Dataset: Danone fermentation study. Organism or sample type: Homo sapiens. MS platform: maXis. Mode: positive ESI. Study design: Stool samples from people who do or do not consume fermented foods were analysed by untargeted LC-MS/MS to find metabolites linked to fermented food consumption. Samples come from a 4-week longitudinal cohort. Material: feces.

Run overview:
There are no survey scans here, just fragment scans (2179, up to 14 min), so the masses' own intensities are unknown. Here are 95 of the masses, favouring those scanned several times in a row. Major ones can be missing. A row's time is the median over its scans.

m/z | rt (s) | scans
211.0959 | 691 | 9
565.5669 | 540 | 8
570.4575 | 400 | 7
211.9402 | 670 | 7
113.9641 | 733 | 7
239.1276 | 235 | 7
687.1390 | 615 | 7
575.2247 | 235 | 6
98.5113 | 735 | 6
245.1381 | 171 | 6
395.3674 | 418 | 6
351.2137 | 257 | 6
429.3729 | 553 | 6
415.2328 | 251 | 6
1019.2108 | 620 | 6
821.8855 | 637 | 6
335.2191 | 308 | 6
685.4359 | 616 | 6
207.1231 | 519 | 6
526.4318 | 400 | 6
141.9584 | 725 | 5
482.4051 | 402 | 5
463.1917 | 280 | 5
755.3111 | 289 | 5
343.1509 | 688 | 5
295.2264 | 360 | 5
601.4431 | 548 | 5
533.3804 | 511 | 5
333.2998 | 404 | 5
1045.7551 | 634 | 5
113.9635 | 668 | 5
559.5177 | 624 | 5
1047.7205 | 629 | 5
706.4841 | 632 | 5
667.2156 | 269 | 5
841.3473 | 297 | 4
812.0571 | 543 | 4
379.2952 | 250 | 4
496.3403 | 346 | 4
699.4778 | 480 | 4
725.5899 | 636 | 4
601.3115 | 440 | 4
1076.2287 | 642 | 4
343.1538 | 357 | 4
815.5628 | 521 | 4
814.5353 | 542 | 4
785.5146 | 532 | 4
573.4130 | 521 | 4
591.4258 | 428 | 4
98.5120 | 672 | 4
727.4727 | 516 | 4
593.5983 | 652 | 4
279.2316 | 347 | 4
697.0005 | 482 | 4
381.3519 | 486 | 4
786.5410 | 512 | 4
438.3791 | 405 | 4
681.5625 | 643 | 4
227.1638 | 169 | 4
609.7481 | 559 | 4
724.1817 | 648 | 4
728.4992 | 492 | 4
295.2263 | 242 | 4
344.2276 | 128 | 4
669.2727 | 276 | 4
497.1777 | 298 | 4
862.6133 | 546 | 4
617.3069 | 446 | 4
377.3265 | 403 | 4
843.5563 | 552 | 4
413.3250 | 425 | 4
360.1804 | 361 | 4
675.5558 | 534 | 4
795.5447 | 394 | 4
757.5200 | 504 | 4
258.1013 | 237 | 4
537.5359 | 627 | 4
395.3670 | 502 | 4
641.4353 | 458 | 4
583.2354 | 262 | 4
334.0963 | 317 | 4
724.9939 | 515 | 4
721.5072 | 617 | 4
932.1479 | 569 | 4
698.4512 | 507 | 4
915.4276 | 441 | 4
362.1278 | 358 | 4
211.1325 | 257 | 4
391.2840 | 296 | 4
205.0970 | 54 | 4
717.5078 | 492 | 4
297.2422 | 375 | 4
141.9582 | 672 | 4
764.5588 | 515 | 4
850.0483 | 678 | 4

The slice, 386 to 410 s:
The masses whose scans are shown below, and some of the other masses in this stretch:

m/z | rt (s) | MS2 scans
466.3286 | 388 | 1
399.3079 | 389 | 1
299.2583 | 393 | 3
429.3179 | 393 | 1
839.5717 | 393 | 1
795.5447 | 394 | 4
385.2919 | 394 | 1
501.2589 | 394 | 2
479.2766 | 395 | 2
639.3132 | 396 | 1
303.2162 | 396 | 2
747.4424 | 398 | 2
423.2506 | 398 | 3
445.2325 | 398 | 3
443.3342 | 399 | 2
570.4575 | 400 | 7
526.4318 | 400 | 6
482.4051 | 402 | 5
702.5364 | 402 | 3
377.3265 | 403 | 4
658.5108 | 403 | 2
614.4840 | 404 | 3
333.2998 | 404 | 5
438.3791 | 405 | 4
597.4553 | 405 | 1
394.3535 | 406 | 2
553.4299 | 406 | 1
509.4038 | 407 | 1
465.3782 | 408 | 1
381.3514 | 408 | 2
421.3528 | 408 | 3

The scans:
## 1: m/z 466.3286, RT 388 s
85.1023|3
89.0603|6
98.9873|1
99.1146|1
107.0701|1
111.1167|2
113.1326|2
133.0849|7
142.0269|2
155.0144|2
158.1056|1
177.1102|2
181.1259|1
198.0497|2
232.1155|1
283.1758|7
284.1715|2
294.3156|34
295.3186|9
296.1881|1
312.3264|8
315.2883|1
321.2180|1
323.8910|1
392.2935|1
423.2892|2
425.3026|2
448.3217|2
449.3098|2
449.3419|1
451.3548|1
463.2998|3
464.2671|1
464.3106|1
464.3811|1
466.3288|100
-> Probably LPE O-18:1, C23H48NO6P, as [M+H]+.

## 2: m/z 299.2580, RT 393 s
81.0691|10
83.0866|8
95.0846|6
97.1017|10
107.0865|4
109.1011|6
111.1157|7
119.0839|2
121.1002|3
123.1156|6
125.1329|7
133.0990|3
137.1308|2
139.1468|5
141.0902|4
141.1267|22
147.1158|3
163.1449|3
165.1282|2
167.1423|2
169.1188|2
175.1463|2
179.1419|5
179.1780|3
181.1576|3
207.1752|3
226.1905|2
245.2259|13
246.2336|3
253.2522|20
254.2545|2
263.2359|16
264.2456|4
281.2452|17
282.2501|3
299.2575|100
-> Losses from the precursor: 2 H2O to 263.2359, CH2O2 to 253.2522, 3 H2O to 245.2259. Ion C18H35O3+, likely [M+H]+ of C18H34O3; structure open.
Candidates for C18H34O3 [M+H]+, with the chance of each: 0.26 10-Oxooctadecanoic acid, CCCCCCCCC(=O)CCCCCCCCC(=O)O | 0.05 FA 18:1+1O, CCCCCCCCC1OC1CCCCCCCC(=O)O | 0.69 other

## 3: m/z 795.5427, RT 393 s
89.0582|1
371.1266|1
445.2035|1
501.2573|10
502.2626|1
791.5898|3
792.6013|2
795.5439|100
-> Best ion formula, uncertain: C39H80NaO14+. This ion alone may not settle the call.

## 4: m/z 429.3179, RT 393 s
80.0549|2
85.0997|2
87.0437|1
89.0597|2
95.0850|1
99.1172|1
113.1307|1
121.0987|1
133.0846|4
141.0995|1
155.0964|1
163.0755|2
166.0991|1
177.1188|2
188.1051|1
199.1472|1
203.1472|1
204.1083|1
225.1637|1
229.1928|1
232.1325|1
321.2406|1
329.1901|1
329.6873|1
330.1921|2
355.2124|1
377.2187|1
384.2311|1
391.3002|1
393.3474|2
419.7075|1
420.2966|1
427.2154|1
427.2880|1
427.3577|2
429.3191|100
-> Best ion formula, uncertain: C22H46NaO6+. This scan alone may not settle the call.

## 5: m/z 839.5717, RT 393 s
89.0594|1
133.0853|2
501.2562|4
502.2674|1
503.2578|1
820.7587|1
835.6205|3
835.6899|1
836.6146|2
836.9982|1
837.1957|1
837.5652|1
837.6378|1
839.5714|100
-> Fragments with one fitting formula: 133.0853 C6H13O3+, 89.0594 C4H9O2+.

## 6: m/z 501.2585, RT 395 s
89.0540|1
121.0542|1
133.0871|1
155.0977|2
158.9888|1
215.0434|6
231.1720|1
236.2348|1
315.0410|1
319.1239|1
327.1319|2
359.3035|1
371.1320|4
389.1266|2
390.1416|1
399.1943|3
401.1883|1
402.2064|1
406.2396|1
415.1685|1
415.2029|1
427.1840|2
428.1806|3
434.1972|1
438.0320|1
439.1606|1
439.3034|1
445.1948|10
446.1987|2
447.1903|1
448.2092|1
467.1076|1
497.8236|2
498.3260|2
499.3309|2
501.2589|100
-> Losses from the precursor: C4H8 to 445.1948.

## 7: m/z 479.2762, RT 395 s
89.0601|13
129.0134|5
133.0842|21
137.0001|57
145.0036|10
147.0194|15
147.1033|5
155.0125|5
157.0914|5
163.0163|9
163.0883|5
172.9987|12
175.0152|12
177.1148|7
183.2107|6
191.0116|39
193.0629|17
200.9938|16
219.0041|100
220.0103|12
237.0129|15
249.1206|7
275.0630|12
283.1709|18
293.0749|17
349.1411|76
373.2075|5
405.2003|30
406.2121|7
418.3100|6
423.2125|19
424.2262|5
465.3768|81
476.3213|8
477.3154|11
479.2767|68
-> Losses from the precursor: C4H8 to 423.2125. Fragments with one fitting formula: 89.0601 C4H9O2+.

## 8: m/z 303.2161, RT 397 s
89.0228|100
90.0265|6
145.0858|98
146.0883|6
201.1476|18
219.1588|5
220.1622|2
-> Likely dibutyl 2-butoxybutanedioate, CCCCOC(=O)CC(OCCCC)C(=O)OCCCC (C16H30O5, [M+H]+).
Candidates for C16H30O5 [M+H]+, with the chance of each: 0.72 dibutyl 2-butoxybutanedioate, CCCCOC(=O)CC(OCCCC)C(=O)OCCCC | 0.03 bis(2-methylpropyl) 2-(2-methylpropoxy)butanedioate, CC(C)COC(=O)CC(OCC(C)C)C(=O)OCC(C)C | 0.25 other

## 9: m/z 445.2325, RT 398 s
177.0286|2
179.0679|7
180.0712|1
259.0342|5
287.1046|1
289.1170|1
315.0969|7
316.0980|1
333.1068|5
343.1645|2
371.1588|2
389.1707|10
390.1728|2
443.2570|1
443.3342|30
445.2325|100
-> Best ion formula, uncertain: C20H39NaO7P+.

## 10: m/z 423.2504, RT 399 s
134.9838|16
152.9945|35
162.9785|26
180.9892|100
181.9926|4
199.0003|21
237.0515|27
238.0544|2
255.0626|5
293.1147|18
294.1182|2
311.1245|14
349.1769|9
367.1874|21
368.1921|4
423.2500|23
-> Losses from the precursor: C4H8 to 367.1874. Likely dibutyl 2-dibutoxyphosphorylbutanedioate, CCCCOC(=O)CC(C(=O)OCCCC)P(=O)(OCCCC)OCCCC (C20H39O7P, [M+H]+).
Candidates for C20H39O7P [M+H]+, with the chance of each: 0.76 dibutyl 2-dibutoxyphosphorylbutanedioate, CCCCOC(=O)CC(C(=O)OCCCC)P(=O)(OCCCC)OCCCC | 0.24 other

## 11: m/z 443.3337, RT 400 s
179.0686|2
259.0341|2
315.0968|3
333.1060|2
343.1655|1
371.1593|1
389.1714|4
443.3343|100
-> The ion is C23H48NaO6+. This ion alone may not settle the call.

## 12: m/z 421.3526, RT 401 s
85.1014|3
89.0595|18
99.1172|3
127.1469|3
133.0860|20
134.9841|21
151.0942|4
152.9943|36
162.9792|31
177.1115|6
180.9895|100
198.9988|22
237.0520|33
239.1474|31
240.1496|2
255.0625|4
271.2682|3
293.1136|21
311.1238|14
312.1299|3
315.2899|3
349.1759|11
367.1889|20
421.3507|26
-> Best ion formula, uncertain: C23H49O6+. This scan alone may not settle the call. Some main peaks are unassigned, so the spectrum may be mixed.

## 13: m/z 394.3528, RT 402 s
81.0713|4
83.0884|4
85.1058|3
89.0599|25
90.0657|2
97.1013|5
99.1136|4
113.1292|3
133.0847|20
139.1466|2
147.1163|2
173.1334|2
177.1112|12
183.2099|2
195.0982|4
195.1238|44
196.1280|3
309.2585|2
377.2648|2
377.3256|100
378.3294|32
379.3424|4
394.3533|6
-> Losses from the precursor: NH3 to 377.3256. Ion C21H48NO5+, likely [M+NH4]+ of C21H44O5; structure open. Class: Organooxygen compounds. This scan alone may not settle the call.
Candidates for C21H44O5 [M+NH4]+, with the chance of each: 0.21 2-[2-[2-(2-tridecoxyethoxy)ethoxy]ethoxy]ethanol, CCCCCCCCCCCCCOCCOCCOCCOCCO | 0.09 2-[2-[2-[2-(11-methyldodecoxy)ethoxy]ethoxy]ethoxy]ethanol, CC(C)CCCCCCCCCCOCCOCCOCCOCCO | 0.03 CCCCCCCCCC(C)CCOCCOCCOCCOCCO (in silico) | 0.67 other

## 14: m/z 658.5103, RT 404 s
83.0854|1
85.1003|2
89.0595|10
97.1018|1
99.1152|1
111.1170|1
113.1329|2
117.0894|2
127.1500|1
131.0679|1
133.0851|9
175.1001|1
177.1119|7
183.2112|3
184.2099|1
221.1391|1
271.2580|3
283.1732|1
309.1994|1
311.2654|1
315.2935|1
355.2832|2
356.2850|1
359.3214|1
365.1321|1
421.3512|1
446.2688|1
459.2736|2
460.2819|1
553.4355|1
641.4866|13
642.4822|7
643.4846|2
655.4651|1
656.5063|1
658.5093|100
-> The ion is C33H72NO11+. Class: Organooxygen compounds. This scan alone may not settle the call.

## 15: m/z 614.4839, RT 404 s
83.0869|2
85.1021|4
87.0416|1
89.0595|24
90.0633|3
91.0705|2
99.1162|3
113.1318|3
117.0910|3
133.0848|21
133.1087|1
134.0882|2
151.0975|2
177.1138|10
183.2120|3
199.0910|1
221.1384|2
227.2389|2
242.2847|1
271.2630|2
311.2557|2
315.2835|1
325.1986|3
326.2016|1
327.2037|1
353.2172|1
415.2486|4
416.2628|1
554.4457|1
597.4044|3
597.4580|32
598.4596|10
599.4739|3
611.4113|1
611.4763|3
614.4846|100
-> Losses from the precursor: NH3 to 597.4580. The ion is C31H68NO10+.

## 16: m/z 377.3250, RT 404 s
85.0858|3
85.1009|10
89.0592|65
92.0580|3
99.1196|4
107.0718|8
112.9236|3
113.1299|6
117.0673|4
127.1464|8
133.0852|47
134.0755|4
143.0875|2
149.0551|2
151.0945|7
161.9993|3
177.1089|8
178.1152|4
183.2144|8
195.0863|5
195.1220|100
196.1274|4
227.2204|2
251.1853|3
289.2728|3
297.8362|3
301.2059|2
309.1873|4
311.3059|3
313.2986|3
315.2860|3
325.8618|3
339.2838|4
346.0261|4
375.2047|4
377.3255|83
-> Comes out with scan 13, and together they fit one molecule, C21H44O5, as [M+NH4]+ there and [M+H]+ here. Without that clue: Fragments with one fitting formula: 133.0852 C6H13O3+, 89.0592 C4H9O2+, 85.1009 C6H13+. Formula candidates: C21H45O5+, score 0.57. The first would be C21H44O5 as [M+H]+.

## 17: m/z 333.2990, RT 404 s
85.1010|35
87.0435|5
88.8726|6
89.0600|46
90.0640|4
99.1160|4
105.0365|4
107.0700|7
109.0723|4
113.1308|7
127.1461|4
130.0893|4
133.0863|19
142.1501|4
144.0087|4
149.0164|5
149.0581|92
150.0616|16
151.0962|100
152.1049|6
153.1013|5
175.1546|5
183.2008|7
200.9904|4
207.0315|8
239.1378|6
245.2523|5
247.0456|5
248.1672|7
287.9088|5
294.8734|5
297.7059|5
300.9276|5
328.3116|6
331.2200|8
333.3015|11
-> Ion C19H41O4+, likely [M+H]+ of C19H40O4; structure open. Class: Organooxygen compounds. This scan alone may not settle the call.
Candidates for C19H40O4 [M+H]+, with the chance of each: 0.41 2-[2-(2-tridecoxyethoxy)ethoxy]ethanol, CCCCCCCCCCCCCOCCOCCOCCO | 0.04 2-[2-[2-(11-methyldodecoxy)ethoxy]ethoxy]ethanol, CC(C)CCCCCCCCCCOCCOCCOCCO | 0.55 other

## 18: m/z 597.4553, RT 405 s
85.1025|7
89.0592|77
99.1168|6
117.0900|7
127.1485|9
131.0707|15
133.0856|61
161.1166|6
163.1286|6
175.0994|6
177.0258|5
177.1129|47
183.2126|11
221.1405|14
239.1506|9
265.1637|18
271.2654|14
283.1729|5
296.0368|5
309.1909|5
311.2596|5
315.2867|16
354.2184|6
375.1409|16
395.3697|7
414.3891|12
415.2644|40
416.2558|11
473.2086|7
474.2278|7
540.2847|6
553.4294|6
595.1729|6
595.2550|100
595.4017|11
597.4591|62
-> Best ion formula, uncertain: C31H65O10+. This scan alone may not settle the call.

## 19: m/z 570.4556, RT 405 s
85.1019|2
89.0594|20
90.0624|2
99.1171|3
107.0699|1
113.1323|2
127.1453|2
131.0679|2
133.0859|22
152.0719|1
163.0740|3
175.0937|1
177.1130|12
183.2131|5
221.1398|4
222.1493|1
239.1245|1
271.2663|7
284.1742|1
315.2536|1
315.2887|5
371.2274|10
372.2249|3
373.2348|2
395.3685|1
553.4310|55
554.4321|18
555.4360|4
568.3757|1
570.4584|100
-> Ion C29H64NO9+, likely [M+NH4]+ of C29H60O9; structure open. Class: Organooxygen compounds. This scan alone may not settle the call.
Candidates for C29H60O9 [M+NH4]+, with the chance of each: 0.31 CCCCCCCCCCCCCOCCOCCOCCOCCOCCOCCOCCOCCO | 0.05 CC(C)CCCCCCCCCCOCCOCCOCCOCCOCCOCCOCCOCCO | 0.64 other

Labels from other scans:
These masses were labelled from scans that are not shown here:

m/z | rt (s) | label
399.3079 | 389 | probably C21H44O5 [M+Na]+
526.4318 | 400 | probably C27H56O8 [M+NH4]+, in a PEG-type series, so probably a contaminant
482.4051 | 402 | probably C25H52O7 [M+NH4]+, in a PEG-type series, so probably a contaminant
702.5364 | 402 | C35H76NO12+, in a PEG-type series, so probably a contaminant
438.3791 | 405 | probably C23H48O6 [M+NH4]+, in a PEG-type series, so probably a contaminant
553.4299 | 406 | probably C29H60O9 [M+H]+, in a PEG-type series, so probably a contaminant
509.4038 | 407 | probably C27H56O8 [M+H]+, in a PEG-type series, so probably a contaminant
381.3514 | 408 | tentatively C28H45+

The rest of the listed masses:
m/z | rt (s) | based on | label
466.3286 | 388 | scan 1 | likely LPE O-18:1, C23H48NO6P [M+H]+
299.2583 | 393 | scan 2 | probably C18H34O3 [M+H]+
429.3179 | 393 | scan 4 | tentatively C22H46NaO6+
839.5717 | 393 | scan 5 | unlabelled
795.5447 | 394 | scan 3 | tentatively C39H80NaO14+
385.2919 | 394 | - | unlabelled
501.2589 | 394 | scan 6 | unlabelled
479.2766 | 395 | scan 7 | unlabelled
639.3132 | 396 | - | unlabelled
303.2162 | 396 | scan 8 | likely dibutyl 2-butoxybutanedioate, C16H30O5 [M+H]+, usually a lab contaminant
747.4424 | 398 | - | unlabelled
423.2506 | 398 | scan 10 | likely dibutyl 2-dibutoxyphosphorylbutanedioate, C20H39O7P [M+H]+, usually a lab contaminant
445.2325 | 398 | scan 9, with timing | probably [M+Na]+ of the molecule that gives 423.2506 (likely dibutyl 2-dibutoxyphosphorylbutanedioate), usually a lab contaminant
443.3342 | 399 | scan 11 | probably C23H48NaO6+
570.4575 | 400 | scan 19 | probably C29H60O9 [M+NH4]+, in a PEG-type series, so probably a contaminant
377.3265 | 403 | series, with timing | probably [M+H]+ of the molecule that gives 394.3535 (C21H44O5), in a PEG-type series, so probably a contaminant
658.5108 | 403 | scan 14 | probably C33H72NO11+, in a PEG-type series, so probably a contaminant
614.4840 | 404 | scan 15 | C31H68NO10+, in a PEG-type series, so probably a contaminant
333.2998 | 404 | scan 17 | probably C19H40O4 [M+H]+, in a PEG-type series, so probably a contaminant
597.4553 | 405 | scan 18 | tentatively C31H65O10+, in a PEG-type series, so probably a contaminant
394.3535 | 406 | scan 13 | probably C21H44O5 [M+NH4]+, in a PEG-type series, so probably a contaminant
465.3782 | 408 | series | probably a PEG-type polymer or detergent, one of a series with steps of C2H4O
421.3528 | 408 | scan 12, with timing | probably [M+H]+ of the molecule that gives 438.3791 (C23H48O6), in a PEG-type series, so probably a contaminant

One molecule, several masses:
- At 398 s, 2 masses probably come from one molecule, likely dibutyl 2-dibutoxyphosphorylbutanedioate (C20H39O7P), usually a lab contaminant: 423.2506 [M+H]+ and 445.2325 [M+Na]+.
- At 405 s, 2 masses probably come from one molecule, C23H48O6, in a PEG-type series, so probably a contaminant: 438.3791 [M+NH4]+ and 421.3528 [M+H]+.
- At 406 s, 2 masses probably come from one molecule, C21H44O5, in a PEG-type series, so probably a contaminant: 394.3535 [M+NH4]+ and 377.3265 [M+H]+.